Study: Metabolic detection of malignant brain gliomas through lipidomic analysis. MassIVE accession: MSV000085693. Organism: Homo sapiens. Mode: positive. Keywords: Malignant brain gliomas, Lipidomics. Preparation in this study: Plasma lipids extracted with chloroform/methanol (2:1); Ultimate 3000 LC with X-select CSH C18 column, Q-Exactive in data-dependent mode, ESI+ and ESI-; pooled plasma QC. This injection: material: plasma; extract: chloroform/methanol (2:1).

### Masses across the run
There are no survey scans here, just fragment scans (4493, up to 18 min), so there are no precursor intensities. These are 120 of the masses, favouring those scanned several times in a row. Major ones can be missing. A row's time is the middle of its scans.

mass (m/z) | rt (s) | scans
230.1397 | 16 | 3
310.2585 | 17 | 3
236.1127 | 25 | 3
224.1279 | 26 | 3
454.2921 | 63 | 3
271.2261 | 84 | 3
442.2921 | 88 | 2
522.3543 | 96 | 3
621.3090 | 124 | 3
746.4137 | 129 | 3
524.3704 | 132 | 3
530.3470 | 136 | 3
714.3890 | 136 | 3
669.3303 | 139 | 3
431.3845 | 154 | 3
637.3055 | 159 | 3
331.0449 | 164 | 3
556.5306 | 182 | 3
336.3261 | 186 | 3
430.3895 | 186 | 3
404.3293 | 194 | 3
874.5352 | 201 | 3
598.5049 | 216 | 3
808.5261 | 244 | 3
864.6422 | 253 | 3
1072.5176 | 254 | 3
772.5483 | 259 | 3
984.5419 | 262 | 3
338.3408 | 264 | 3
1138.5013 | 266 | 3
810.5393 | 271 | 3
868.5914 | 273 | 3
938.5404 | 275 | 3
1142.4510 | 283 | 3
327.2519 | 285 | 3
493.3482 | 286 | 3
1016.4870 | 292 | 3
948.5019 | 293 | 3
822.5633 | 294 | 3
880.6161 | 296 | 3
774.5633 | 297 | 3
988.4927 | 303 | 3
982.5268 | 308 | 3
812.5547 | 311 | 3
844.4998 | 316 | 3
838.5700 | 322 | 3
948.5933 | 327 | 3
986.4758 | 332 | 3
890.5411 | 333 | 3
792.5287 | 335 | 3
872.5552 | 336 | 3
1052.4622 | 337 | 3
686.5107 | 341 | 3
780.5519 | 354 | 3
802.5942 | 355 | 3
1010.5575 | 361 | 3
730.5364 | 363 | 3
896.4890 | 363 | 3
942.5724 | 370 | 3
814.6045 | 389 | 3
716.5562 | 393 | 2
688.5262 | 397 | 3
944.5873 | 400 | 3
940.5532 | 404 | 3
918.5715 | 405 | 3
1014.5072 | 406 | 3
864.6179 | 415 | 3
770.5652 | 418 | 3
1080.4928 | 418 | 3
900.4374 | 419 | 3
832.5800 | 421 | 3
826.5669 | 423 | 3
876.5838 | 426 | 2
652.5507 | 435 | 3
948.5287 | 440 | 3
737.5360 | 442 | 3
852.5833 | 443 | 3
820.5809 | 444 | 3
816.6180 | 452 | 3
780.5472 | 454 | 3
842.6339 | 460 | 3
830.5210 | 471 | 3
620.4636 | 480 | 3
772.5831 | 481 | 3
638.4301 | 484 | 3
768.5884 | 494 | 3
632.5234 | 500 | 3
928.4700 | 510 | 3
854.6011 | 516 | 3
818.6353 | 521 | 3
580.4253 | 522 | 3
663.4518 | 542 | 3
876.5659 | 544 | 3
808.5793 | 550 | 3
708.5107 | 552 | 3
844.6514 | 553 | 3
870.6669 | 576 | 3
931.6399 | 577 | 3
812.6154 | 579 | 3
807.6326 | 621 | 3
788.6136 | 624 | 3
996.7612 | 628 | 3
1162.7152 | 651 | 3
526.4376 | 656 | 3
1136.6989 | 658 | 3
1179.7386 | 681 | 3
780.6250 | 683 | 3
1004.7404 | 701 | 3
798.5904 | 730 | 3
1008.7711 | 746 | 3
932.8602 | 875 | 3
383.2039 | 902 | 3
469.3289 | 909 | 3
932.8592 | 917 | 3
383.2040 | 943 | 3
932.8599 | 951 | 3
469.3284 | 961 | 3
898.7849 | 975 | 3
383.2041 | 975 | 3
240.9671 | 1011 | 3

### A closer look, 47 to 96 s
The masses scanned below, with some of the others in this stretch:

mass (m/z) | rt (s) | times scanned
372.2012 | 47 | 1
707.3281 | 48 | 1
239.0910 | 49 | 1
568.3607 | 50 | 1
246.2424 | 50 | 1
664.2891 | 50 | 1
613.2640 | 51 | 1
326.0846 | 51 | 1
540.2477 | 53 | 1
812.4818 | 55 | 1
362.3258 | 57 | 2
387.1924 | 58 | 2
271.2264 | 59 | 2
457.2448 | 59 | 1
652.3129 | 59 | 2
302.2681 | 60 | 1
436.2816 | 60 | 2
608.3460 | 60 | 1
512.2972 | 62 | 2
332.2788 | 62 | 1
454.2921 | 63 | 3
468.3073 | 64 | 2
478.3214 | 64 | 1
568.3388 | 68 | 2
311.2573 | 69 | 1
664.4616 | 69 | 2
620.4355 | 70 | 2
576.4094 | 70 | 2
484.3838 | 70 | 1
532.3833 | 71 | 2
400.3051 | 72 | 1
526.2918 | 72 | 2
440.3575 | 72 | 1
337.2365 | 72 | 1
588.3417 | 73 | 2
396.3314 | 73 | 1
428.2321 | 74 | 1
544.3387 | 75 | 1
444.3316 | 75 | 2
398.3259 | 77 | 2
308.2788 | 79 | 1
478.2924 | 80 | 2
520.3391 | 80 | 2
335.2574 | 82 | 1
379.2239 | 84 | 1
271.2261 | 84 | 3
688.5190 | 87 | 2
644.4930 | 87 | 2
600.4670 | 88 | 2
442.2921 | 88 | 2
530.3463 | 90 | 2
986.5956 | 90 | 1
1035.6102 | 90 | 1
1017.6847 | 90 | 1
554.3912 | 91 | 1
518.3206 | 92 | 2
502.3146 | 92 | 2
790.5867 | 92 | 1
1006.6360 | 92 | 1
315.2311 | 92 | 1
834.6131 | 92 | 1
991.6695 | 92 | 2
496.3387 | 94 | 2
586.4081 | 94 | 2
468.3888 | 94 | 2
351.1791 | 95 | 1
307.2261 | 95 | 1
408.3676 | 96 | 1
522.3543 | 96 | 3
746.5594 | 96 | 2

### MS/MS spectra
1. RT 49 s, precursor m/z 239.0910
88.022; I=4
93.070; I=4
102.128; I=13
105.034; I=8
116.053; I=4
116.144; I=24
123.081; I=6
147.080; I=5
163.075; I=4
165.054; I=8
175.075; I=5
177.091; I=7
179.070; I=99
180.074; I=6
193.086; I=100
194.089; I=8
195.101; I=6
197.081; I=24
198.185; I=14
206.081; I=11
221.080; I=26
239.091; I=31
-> Likely formula C12H14O5 ([M+H]+, ion C12H15O5+).
Possible structures for C12H14O5 [M+H]+ (probability): 3-carboxy-4-methyl-5-propylene-2-furanpropanoic acid, CC=Cc1oc(CCC(=O)O)c(C(=O)O)c1C: 0.40; 3,4-dimethyl-5-carboxyethyl-2-furanacrylic acid, Cc1c(C=CC(=O)O)oc(CCC(=O)O)c1C: 0.05; none of these: 0.55
Peaks: 239.091: precursor; 221.080: C12H13O4+ (loss of H2O); 197.081: C10H13O4+ (loss of C2H2O); 195.101: C11H15O3+ (loss of CO2); 193.086: C11H13O3+ (loss of CH2O2); 179.070: C10H11O3+ (loss of C2H4O2); 177.091: C11H13O2+ (loss of CH2O3); 175.075: C11H11O2+ (loss of CH2O2 + H2O); 165.054: C9H9O3+ (loss of C3H6O2); 163.075: C10H11O2+ (loss of C2H4O3); 147.080: C10H11O+ (loss of C2H4O4); 123.081: C8H11O+; 105.034: C7H5O+; 93.070: C7H9+

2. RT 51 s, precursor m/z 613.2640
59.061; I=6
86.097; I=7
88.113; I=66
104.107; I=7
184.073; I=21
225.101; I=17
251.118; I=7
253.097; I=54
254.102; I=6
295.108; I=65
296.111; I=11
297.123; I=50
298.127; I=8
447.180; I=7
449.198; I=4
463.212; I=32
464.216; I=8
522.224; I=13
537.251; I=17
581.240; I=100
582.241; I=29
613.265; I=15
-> Likely formula C34H36N4O7 ([M+H]+, ion C34H37N4O7+). Class: Tetrapyrroles and derivatives.
Peaks: 613.265: precursor; 581.240: C33H33N4O6+ (loss of CH4O); 537.251: C32H33N4O4+ (loss of C2H4O3); 522.224: C28H32N3O7+ (loss of C6H5N); 297.123: C17H17N2O3+; 295.108: C17H15N2O3+; 253.097: C15H13N2O2+; 251.118: C16H15N2O+; 104.107: C5H14NO+; 88.113: C5H14N+; 86.097: C5H12N+; 59.061: C2H7N2+

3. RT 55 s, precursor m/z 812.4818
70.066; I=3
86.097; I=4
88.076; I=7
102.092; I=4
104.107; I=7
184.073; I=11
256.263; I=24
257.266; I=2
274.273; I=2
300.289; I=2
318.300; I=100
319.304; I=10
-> Fragments with one fitting formula: 104.107 C5H14NO+, 88.076 C4H10NO+.

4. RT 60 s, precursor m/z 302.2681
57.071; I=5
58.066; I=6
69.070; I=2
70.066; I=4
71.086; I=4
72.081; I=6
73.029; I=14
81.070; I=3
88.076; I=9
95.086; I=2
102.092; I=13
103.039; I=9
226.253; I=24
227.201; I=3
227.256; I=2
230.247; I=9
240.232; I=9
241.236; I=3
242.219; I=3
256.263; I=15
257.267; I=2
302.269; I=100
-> Likely formula C17H35NO3 ([M+H]+, ion C17H36NO3+).
Peaks: 302.269: precursor; 256.263: C16H34NO+ (loss of CH2O2); 240.232: C15H30NO+ (loss of C2H6O2); 230.247: C14H32NO+ (loss of C3H4O2); 227.201: C14H27O2+ (loss of C3H9NO); 226.253: C15H32N+ (loss of C2H4O3); 103.039: C4H7O3+; 102.092: C5H12NO+; 95.086: C7H11+; 88.076: C4H10NO+; 81.070: C6H9+; 73.029: C3H5O2+; 72.081: C4H10N+; 71.086: C5H11+; 70.066: C4H8N+; 69.070: C5H9+; 58.066: C3H8N+; 57.071: C4H9+

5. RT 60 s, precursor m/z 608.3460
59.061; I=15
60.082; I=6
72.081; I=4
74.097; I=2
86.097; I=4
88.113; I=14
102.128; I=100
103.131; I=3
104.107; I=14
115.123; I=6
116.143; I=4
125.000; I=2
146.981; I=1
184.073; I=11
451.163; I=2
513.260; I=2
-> Fragments with one fitting formula: 115.123 C6H15N2+, 104.107 C5H14NO+, 102.128 C6H16N+, 88.113 C5H14N+, 60.082 C3H10N+, 59.061 C2H7N2+.

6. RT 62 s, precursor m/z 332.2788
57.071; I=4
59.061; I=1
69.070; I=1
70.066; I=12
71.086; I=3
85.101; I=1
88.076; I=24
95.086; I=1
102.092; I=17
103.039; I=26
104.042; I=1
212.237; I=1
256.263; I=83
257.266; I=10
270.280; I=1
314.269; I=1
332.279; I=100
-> Tentative composition C18H38NO4+.
Peaks: 332.279: precursor; 256.263: C16H34NO+ (loss of C2H4O3); 103.039: C4H7O3+; 102.092: C5H12NO+; 88.076: C4H10NO+; 71.086: C5H11+; 70.066: C4H8N+; 57.071: C4H9+

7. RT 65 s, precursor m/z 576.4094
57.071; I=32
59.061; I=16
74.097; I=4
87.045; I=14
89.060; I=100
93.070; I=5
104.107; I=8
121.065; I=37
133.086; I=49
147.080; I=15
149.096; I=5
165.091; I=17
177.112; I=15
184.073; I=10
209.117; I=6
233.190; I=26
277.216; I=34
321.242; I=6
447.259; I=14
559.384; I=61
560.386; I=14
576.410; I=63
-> Ion formula C30H58NO9+; adduct and structure open.
Peaks: 576.410: precursor; 559.384: C30H55O9+ (loss of NH3); 447.259: C22H39O9+; 277.216: C18H29O2+; 233.190: C16H25O+; 209.117: C12H17O3+; 177.112: C8H17O4+; 165.091: C10H13O2+; 149.096: C10H13O+; 147.080: C10H11O+; 133.086: C6H13O3+; 121.065: C8H9O+; 93.070: C7H9+; 89.060: C4H9O2+; 87.045: C4H7O2+; 57.071: C4H9+

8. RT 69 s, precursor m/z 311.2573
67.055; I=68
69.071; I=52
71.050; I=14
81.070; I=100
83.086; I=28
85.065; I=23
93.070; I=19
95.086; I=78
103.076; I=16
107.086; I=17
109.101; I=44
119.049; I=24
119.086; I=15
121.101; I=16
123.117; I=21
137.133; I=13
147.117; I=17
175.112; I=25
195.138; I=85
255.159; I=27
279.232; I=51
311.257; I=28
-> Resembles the [M+H]+ spectrum of FA 18:2 (m/z 281.2475); the precursor differs by +CH2O. 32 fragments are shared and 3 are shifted. Ion C19H35O3+, neutral C19H34O3. The formula is firmer than the structure.
Peaks: 311.257: precursor; 147.117: C11H15+; 137.133: C10H17+; 123.117: C9H15+; 121.101: C9H13+; 119.086: C9H11+; 109.101: C8H13+; 107.086: C8H11+; 103.076: C5H11O2+; 95.086: C7H11+; 93.070: C7H9+; 85.065: C5H9O+; 83.086: C6H11+; 81.070: C6H9+; 71.050: C4H7O+; 69.071: C5H9+; 67.055: C5H7+

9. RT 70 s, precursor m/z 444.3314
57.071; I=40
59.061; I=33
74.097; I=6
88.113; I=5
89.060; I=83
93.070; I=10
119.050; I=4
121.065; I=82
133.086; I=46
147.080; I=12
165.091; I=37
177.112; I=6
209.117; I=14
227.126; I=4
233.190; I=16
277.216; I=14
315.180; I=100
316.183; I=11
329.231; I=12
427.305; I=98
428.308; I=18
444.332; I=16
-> Ion formula C24H46NO6+; adduct and structure open. Class: Benzene and substituted derivatives.
Peaks: 444.332: precursor; 427.305: C24H43O6+ (loss of NH3); 329.231: C18H33O5+; 315.180: C16H27O6+; 233.190: C16H25O+; 209.117: C12H17O3+; 165.091: C10H13O2+; 147.080: C10H11O+; 121.065: C8H9O+; 93.070: C7H9+; 57.071: C4H9+

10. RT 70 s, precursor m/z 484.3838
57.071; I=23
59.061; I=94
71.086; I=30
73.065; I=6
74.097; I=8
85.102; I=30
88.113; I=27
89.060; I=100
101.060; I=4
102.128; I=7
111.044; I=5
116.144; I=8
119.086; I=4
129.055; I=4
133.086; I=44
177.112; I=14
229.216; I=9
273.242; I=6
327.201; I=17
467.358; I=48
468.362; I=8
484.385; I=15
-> Ion formula C24H54NO8+; adduct and structure open. Class: Organooxygen compounds.
Peaks: 484.385: precursor; 467.358: C24H51O8+ (loss of NH3); 327.201: C14H31O8+; 229.216: C14H29O2+; 177.112: C8H17O4+; 133.086: C6H13O3+; 129.055: C6H9O3+; 111.044: C6H7O2+; 101.060: C5H9O2+; 89.060: C4H9O2+; 85.102: C6H13+; 73.065: C4H9O+; 71.086: C5H11+; 57.071: C4H9+

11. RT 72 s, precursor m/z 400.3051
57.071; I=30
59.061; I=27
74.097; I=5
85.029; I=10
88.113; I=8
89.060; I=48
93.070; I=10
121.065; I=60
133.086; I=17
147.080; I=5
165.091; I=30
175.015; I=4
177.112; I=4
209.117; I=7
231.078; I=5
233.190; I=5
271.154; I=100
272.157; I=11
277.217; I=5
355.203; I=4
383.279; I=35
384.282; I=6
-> Ion formula C22H42NO5+; adduct and structure open. Class: Benzene and substituted derivatives.
Peaks: 383.279: C22H39O5+ (loss of NH3); 271.154: C14H23O5+; 209.117: C12H17O3+; 165.091: C10H13O2+; 147.080: C10H11O+; 121.065: C8H9O+; 93.070: C7H9+; 85.029: C4H5O2+; 57.071: C4H9+

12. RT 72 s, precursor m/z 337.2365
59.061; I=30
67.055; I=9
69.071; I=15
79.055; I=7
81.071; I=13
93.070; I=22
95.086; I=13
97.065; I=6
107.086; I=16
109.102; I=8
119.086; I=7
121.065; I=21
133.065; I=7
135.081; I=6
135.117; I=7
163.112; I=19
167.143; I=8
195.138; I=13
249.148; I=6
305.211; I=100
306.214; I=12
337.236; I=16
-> Ion formula C20H33O4+; adduct and structure open.
Peaks: 337.236: precursor; 305.211: C19H29O3+ (loss of CH4O); 249.148: C15H21O3+ (loss of C5H12O); 195.138: C12H19O2+; 167.143: C11H19O+; 163.112: C11H15O+; 135.117: C10H15+; 135.081: C9H11O+; 133.065: C9H9O+; 121.065: C8H9O+; 119.086: C9H11+; 109.102: C8H13+; 107.086: C8H11+; 97.065: C6H9O+; 95.086: C7H11+; 93.070: C7H9+; 81.071: C6H9+; 79.055: C6H7+; 69.071: C5H9+; 67.055: C5H7+

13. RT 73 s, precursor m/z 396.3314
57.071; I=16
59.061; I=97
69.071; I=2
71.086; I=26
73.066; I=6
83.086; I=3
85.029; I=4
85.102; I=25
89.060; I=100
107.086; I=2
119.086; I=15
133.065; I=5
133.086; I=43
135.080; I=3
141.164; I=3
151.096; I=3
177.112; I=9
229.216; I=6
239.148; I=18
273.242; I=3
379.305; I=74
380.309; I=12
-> Likely formula C20H42O6 ([M+NH4]+, ion C20H46NO6+). Class: Organooxygen compounds.
Possible structures for C20H42O6 [M+NH4]+ (probability): 2-[2-[2-[2-(2-decoxyethoxy)ethoxy]ethoxy]ethoxy]ethanol, CCCCCCCCCCOCCOCCOCCOCCOCCO: 0.52; CCCCC(C)CCCCOCCOCCOCCOCCOCCO: 0.06; CCCCCCC(C)CCOCCOCCOCCOCCOCCO: 0.05; CC(C)CCCCCCCOCCOCCOCCOCCOCCO: 0.04; CCCCCC(C)CCCOCCOCCOCCOCCOCCO: 0.04; none of these: 0.29
Peaks: 379.305: C20H43O6+ (loss of NH3); 177.112: C8H17O4+; 133.086: C6H13O3+; 133.065: C9H9O+; 119.086: C9H11+; 89.060: C4H9O2+; 85.102: C6H13+; 85.029: C4H5O2+; 73.066: C4H9O+; 71.086: C5H11+; 57.071: C4H9+

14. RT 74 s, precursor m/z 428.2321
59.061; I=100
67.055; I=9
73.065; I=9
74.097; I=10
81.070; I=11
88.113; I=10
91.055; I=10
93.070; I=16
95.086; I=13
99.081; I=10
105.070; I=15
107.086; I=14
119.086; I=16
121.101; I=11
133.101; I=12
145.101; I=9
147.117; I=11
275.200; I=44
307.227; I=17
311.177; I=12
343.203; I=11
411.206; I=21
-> Level 4: C27H29N3O2 | [M+H]+.
Peaks: 411.206: C27H27N2O2+ (loss of NH3); 311.177: C19H23N2O2+; 147.117: C11H15+; 145.101: C11H13+; 133.101: C10H13+; 121.101: C9H13+; 119.086: C9H11+; 107.086: C8H11+; 105.070: C8H9+; 99.081: C6H11O+; 95.086: C7H11+; 93.070: C7H9+; 91.055: C7H7+; 88.113: C5H14N+; 81.070: C6H9+; 74.097: C4H12N+; 73.065: C4H9O+; 67.055: C5H7+; 59.061: C2H7N2+

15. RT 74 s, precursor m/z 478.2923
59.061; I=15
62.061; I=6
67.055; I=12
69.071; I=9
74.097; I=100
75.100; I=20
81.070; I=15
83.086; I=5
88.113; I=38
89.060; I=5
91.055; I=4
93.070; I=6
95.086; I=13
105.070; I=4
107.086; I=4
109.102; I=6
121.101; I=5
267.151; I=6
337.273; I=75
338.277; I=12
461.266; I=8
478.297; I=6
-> lysophosphatidylethanolamine; LPE 18:2; C23H44NO7P; [M+H]+. Double-bond position and branching are not determined.
Peaks: 478.297: precursor; 461.266: C23H42O7P+ (loss of NH3); 337.273: C21H37O3+; 121.101: C9H13+; 109.102: C8H13+; 107.086: C8H11+; 105.070: C8H9+; 95.086: C7H11+; 93.070: C7H9+; 91.055: C7H7+; 89.060: C4H9O2+; 88.113: C5H14N+; 83.086: C6H11+; 81.070: C6H9+; 74.097: C4H12N+; 69.071: C5H9+; 67.055: C5H7+; 62.061: C2H8NO+

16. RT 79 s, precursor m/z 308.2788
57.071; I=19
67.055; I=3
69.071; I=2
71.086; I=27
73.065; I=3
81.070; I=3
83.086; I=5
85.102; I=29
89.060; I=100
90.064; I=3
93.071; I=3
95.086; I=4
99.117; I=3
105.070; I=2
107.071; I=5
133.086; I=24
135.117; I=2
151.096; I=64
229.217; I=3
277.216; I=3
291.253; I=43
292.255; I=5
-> Likely formula C16H34O4 ([M+NH4]+, ion C16H38NO4+). Class: Organooxygen compounds.
Possible structures for C16H34O4 [M+NH4]+ (probability): 2-[2-(2-decoxyethoxy)ethoxy]ethanol, CCCCCCCCCCOCCOCCOCCO: 0.49; 2-[2-[2-(8-methylnonoxy)ethoxy]ethoxy]ethanol, CC(C)CCCCCCCOCCOCCOCCO: 0.14; 2-[2-[2-(3-methylnonoxy)ethoxy]ethoxy]ethanol, CCCCCCC(C)CCOCCOCCOCCO: 0.06; 2-[2-[2-(7-methylnonoxy)ethoxy]ethoxy]ethanol, CCC(C)CCCCCCOCCOCCOCCO: 0.04; none of these: 0.27
Peaks: 291.253: C16H35O4+ (loss of NH3); 151.096: C6H15O4+; 107.071: C4H11O3+; 85.102: C6H13+; 83.086: C6H11+; 71.086: C5H11+; 57.071: C4H9+

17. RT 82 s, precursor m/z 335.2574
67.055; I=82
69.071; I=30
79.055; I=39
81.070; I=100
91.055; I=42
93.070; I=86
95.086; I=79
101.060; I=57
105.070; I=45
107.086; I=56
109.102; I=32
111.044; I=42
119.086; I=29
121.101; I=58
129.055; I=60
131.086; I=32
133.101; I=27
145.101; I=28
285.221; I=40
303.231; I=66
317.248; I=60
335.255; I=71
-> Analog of FA 20:4;O; mass difference +14.0157, +CH2. 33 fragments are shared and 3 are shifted. So [M+H]+ of C21H34O3. Suggests one more CH2 (methylated form or homolog). Treat the relationship as a lead only.
Peaks: 335.255: precursor; 317.248: C21H33O2+ (loss of H2O); 303.231: C20H31O2+ (loss of CH4O); 145.101: C11H13+; 133.101: C10H13+; 131.086: C10H11+; 129.055: C6H9O3+; 121.101: C9H13+; 119.086: C9H11+; 111.044: C6H7O2+; 109.102: C8H13+; 107.086: C8H11+; 105.070: C8H9+; 101.060: C5H9O2+; 95.086: C7H11+; 93.070: C7H9+; 91.055: C7H7+; 81.070: C6H9+; 79.055: C6H7+; 69.071: C5H9+; 67.055: C5H7+

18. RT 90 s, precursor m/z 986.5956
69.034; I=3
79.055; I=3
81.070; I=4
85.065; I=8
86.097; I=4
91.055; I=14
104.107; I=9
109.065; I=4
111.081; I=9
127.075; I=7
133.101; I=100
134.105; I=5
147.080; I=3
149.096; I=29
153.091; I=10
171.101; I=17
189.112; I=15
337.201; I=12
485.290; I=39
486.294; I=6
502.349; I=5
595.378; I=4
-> [2M+NH4]+ of C29H40O6, probably CCCc1ccc(C2OC(C(O)CO)C3OC(c4ccc(CCC)cc4)OC(CCC)C3O2)cc1. This ion alone may not settle the call.
Peaks: 502.349: C37H44N+; 485.290: C29H41O6+; 337.201: C19H29O5+; 189.112: C9H17O4+; 171.101: C9H15O3+; 153.091: C9H13O2+; 149.096: C10H13O+; 133.101: C10H13+; 127.075: C7H11O2+; 111.081: C7H11O+; 109.065: C7H9O+; 104.107: C5H14NO+; 91.055: C7H7+ benzyl/tropylium; 85.065: C5H9O+; 81.070: C6H9+

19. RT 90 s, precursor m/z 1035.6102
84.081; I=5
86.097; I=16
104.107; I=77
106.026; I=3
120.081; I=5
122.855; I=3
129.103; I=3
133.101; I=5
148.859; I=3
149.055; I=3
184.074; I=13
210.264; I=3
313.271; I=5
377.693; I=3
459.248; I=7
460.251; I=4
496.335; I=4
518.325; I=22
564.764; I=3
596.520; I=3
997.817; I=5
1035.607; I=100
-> Fragments with one fitting formula: 133.101 C10H13+, 120.081 C8H10N+, 104.107 C5H14NO+, 86.097 C5H12N+, 84.081 C5H10N+. Possible markers: 104.107 (choline).

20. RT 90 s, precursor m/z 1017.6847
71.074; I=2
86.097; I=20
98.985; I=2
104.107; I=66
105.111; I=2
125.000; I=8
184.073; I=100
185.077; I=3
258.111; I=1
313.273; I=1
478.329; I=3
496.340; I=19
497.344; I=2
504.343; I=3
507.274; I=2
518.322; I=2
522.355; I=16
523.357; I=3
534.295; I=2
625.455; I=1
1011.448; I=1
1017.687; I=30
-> Fragments with one fitting formula: 104.107 C5H14NO+, 86.097 C5H12N+. Possible markers: 104.107 (choline).

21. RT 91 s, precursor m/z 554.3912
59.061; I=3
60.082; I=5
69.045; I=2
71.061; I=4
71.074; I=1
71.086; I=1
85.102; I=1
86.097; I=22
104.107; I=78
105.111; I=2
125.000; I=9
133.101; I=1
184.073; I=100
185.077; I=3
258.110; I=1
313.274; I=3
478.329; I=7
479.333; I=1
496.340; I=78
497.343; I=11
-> Likely formula C26H53N2O7P ([M+NH4]+, ion C26H57N3O7P+).
Peaks: 496.340: C24H51NO7P+ (loss of C2H6N2); 478.329: C24H49NO6P+ (loss of C2H8N2O); 184.073: C5H15NO4P+; 125.000: C2H6O4P+; 104.107: C5H14NO+; 86.097: C5H12N+; 71.061: C3H7N2+; 60.082: C3H10N+

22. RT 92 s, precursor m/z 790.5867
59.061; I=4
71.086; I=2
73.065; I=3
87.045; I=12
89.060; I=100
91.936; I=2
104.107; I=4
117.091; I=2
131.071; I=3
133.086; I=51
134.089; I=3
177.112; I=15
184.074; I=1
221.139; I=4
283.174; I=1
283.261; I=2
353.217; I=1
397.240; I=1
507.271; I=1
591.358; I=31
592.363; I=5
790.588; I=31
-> Likely formula C39H80O14 ([M+NH4]+, ion C39H84NO14+). Class: Organooxygen compounds.
Peaks: 790.588: precursor; 591.358: C26H55O14+; 177.112: C8H17O4+; 133.086: C6H13O3+; 89.060: C4H9O2+; 87.045: C4H7O2+

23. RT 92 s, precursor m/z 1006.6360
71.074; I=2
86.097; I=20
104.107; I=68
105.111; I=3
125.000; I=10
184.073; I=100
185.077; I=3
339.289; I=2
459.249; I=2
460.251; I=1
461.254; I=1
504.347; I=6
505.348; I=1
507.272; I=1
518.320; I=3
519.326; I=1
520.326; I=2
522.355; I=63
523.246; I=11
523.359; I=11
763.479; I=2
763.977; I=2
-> Fragments with one fitting formula: 104.107 C5H14NO+, 86.097 C5H12N+. Possible markers: 104.107 (choline).

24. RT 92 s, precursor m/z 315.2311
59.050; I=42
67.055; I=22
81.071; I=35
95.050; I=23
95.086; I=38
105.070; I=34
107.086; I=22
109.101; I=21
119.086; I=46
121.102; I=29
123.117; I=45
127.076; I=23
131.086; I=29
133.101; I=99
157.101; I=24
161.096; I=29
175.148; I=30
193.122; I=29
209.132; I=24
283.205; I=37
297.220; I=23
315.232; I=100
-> Likely formula C21H30O2 ([M+H]+, ion C21H31O2+).
Possible structures (probability): COC(=O)C=C(C)C=CC=C(C)C=CC1C(C)=CCCC1(C)C as [M+H]+ (in silico): 0.13; COC(=O)C=C(C)C=CC=C(C)C=CC1C(C)C(O)CCC1(C)C as [M+H-H2O]+: 0.05; COC(C)C1=C(C=CC(C)=CC=CC(C)=CC=O)C(C)(C)CC1 as [M+H]+: 0.04; none of these: 0.78
Peaks: 315.232: precursor; 283.205: C20H27O+ (loss of CH4O); 193.122: C12H17O2+; 175.148: C13H19+; 161.096: C11H13O+; 157.101: C12H13+; 133.101: C10H13+; 131.086: C10H11+; 127.076: C7H11O2+; 123.117: C9H15+; 121.102: C9H13+; 119.086: C9H11+; 109.101: C8H13+; 107.086: C8H11+; 105.070: C8H9+; 95.086: C7H11+; 95.050: C6H7O+; 81.071: C6H9+; 67.055: C5H7+; 59.050: C3H7O+

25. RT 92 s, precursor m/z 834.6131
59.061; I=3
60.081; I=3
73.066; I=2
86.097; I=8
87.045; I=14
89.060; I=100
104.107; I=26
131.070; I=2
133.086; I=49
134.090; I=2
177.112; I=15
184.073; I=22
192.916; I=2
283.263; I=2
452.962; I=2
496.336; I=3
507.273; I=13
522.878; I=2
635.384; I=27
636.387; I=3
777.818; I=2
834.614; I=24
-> Tentative composition C41H88NO15+. This scan alone may not settle the call.
Peaks: 834.614: precursor; 635.384: C28H59O15+; 177.112: C8H17O4+; 133.086: C6H13O3+; 89.060: C4H9O2+; 87.045: C4H7O2+

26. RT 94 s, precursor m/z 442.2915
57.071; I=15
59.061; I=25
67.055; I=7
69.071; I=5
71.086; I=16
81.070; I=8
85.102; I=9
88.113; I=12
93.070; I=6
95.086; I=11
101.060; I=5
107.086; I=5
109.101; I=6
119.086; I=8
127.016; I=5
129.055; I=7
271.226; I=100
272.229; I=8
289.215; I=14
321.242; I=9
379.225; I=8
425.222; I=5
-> Likely formula C20H41O7P ([M+NH4]+, ion C20H45NO7P+). Class: Glycerophospholipids.
Possible structures for C20H41O7P [M+NH4]+ (probability): CCCCCCCCCCCCC(=O)OCC(O)COP(=O)(OCC)OCC (in silico): 0.15; none of these: 0.85
Peaks: 379.225: C18H36O6P+; 271.226: C16H31O3+; 129.055: C6H9O3+; 127.016: C2H8O4P+; 119.086: C9H11+; 109.101: C8H13+; 107.086: C8H11+; 101.060: C5H9O2+; 95.086: C7H11+; 93.070: C7H9+; 85.102: C6H13+; 81.070: C6H9+; 71.086: C5H11+; 69.071: C5H9+; 67.055: C5H7+; 57.071: C4H9+

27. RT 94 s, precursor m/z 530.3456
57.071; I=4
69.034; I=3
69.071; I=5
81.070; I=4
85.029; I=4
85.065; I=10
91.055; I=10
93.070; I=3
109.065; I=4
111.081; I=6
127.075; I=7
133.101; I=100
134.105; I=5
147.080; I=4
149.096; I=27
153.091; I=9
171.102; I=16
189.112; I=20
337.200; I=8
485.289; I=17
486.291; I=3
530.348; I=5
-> Likely formula C31H44O6 ([M+NH4]+, ion C31H48NO6+). Class: Benzene and substituted derivatives.
Peaks: 530.348: precursor; 485.289: C29H41O6+ (loss of C2H7N); 337.200: C19H29O5+; 189.112: C9H17O4+; 171.102: C9H15O3+; 153.091: C9H13O2+; 149.096: C10H13O+; 147.080: C10H11O+; 133.101: C10H13+; 127.075: C7H11O2+; 111.081: C7H11O+; 109.065: C7H9O+; 91.055: C7H7+; 85.065: C5H9O+; 69.071: C5H9+; 57.071: C4H9+

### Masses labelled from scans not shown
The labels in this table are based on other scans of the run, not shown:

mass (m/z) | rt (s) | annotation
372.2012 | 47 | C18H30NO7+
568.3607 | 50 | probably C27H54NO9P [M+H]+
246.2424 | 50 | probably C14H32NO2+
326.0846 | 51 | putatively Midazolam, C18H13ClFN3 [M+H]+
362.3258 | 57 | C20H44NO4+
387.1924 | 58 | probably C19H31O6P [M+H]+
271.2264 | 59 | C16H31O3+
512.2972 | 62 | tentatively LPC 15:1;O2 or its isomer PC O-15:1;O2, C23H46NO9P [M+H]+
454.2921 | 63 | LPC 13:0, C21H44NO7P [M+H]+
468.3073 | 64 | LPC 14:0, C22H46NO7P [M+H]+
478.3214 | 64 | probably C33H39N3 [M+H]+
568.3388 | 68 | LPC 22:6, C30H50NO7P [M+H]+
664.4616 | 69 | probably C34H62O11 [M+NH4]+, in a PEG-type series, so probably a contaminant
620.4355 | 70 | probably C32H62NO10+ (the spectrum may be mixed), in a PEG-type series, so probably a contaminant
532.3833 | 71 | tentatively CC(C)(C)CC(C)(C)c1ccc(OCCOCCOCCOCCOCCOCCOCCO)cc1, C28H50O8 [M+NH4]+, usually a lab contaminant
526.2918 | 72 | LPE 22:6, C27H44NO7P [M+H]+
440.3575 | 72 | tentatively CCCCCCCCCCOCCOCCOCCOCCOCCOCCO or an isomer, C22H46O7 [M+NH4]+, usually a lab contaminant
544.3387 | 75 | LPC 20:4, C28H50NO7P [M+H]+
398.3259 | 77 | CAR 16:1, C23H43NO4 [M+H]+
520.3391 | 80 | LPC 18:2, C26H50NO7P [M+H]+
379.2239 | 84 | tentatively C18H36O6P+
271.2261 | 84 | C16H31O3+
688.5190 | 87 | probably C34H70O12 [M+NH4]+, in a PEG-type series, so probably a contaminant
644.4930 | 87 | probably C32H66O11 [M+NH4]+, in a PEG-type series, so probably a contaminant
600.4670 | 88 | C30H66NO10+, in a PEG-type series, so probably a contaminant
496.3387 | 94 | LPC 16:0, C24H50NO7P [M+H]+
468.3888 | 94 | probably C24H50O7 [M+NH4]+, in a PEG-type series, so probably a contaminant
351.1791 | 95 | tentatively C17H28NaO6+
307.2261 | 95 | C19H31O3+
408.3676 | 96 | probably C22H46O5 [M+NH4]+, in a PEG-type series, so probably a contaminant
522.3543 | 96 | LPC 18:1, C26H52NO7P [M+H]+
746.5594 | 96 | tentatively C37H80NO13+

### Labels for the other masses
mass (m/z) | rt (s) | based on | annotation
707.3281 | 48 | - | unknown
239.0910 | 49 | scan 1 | probably C12H14O5 [M+H]+
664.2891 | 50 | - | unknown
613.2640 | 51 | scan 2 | probably C34H36N4O7 [M+H]+
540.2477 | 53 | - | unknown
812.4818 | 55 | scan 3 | unknown
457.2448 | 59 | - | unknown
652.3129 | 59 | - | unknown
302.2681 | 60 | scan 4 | probably C17H35NO3 [M+H]+
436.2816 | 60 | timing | probably [M+H-H2O]+ of the molecule that gives 454.2921 (LPC 13:0)
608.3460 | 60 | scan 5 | unknown
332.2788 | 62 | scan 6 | tentatively C18H38NO4+
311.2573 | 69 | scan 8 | probably C19H34O3 [M+H]+
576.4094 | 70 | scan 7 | C30H58NO9+, in a PEG-type series, so probably a contaminant
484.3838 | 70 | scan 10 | C24H54NO8+
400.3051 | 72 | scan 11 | C22H42NO5+, in a PEG-type series, so probably a contaminant
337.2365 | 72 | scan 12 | C20H33O4+
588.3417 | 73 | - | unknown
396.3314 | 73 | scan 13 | probably C20H42O6 [M+NH4]+
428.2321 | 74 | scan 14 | probably C27H29N3O2 [M+H]+
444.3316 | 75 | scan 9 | C24H46NO6+, in a PEG-type series, so probably a contaminant
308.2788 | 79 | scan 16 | probably C16H34O4 [M+NH4]+
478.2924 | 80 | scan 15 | LPE 18:2, C23H44NO7P [M+H]+
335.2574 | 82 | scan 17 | probably C21H34O3 [M+H]+
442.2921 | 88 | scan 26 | probably C20H41O7P [M+NH4]+
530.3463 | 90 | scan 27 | probably C31H44O6 [M+NH4]+
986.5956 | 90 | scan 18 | likely CCCc1ccc(C2OC(C(O)CO)C3OC(c4ccc(CCC)cc4)OC(CCC)C3O2)cc1, C29H40O6 [2M+NH4]+
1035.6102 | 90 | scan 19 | unknown
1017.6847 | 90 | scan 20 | unknown
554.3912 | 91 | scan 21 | probably C26H53N2O7P [M+NH4]+
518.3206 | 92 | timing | probably [M+Na]+ of the molecule that gives 496.3387 (LPC 16:0)
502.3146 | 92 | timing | probably [M+NH4]+ of the molecule that gives 986.5956 (C29H40O6)
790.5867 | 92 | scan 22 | probably C39H80O14 [M+NH4]+
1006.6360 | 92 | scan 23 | unknown
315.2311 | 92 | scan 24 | probably C21H30O2 [M+H]+
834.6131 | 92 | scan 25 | tentatively C41H88NO15+
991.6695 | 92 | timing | probably [2M+H]+ of the molecule that gives 496.3387 (LPC 16:0)
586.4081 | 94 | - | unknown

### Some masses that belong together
- At 63 s, 2 masses probably come from one molecule, LPC 13:0 (C21H44NO7P): 454.2921 [M+H]+ and 436.2816 [M+H-H2O]+.
- At 90 s, 2 masses probably come from one molecule, likely CCCc1ccc(C2OC(C(O)CO)C3OC(c4ccc(CCC)cc4)OC(CCC)C3O2)cc1 (C29H40O6): 986.5956 [2M+NH4]+ and 502.3146 [M+NH4]+.
- At 94 s, 3 masses probably come from one molecule, LPC 16:0 (C24H50NO7P): 496.3387 [M+H]+, 518.3206 [M+Na]+ and 991.6695 [2M+H]+.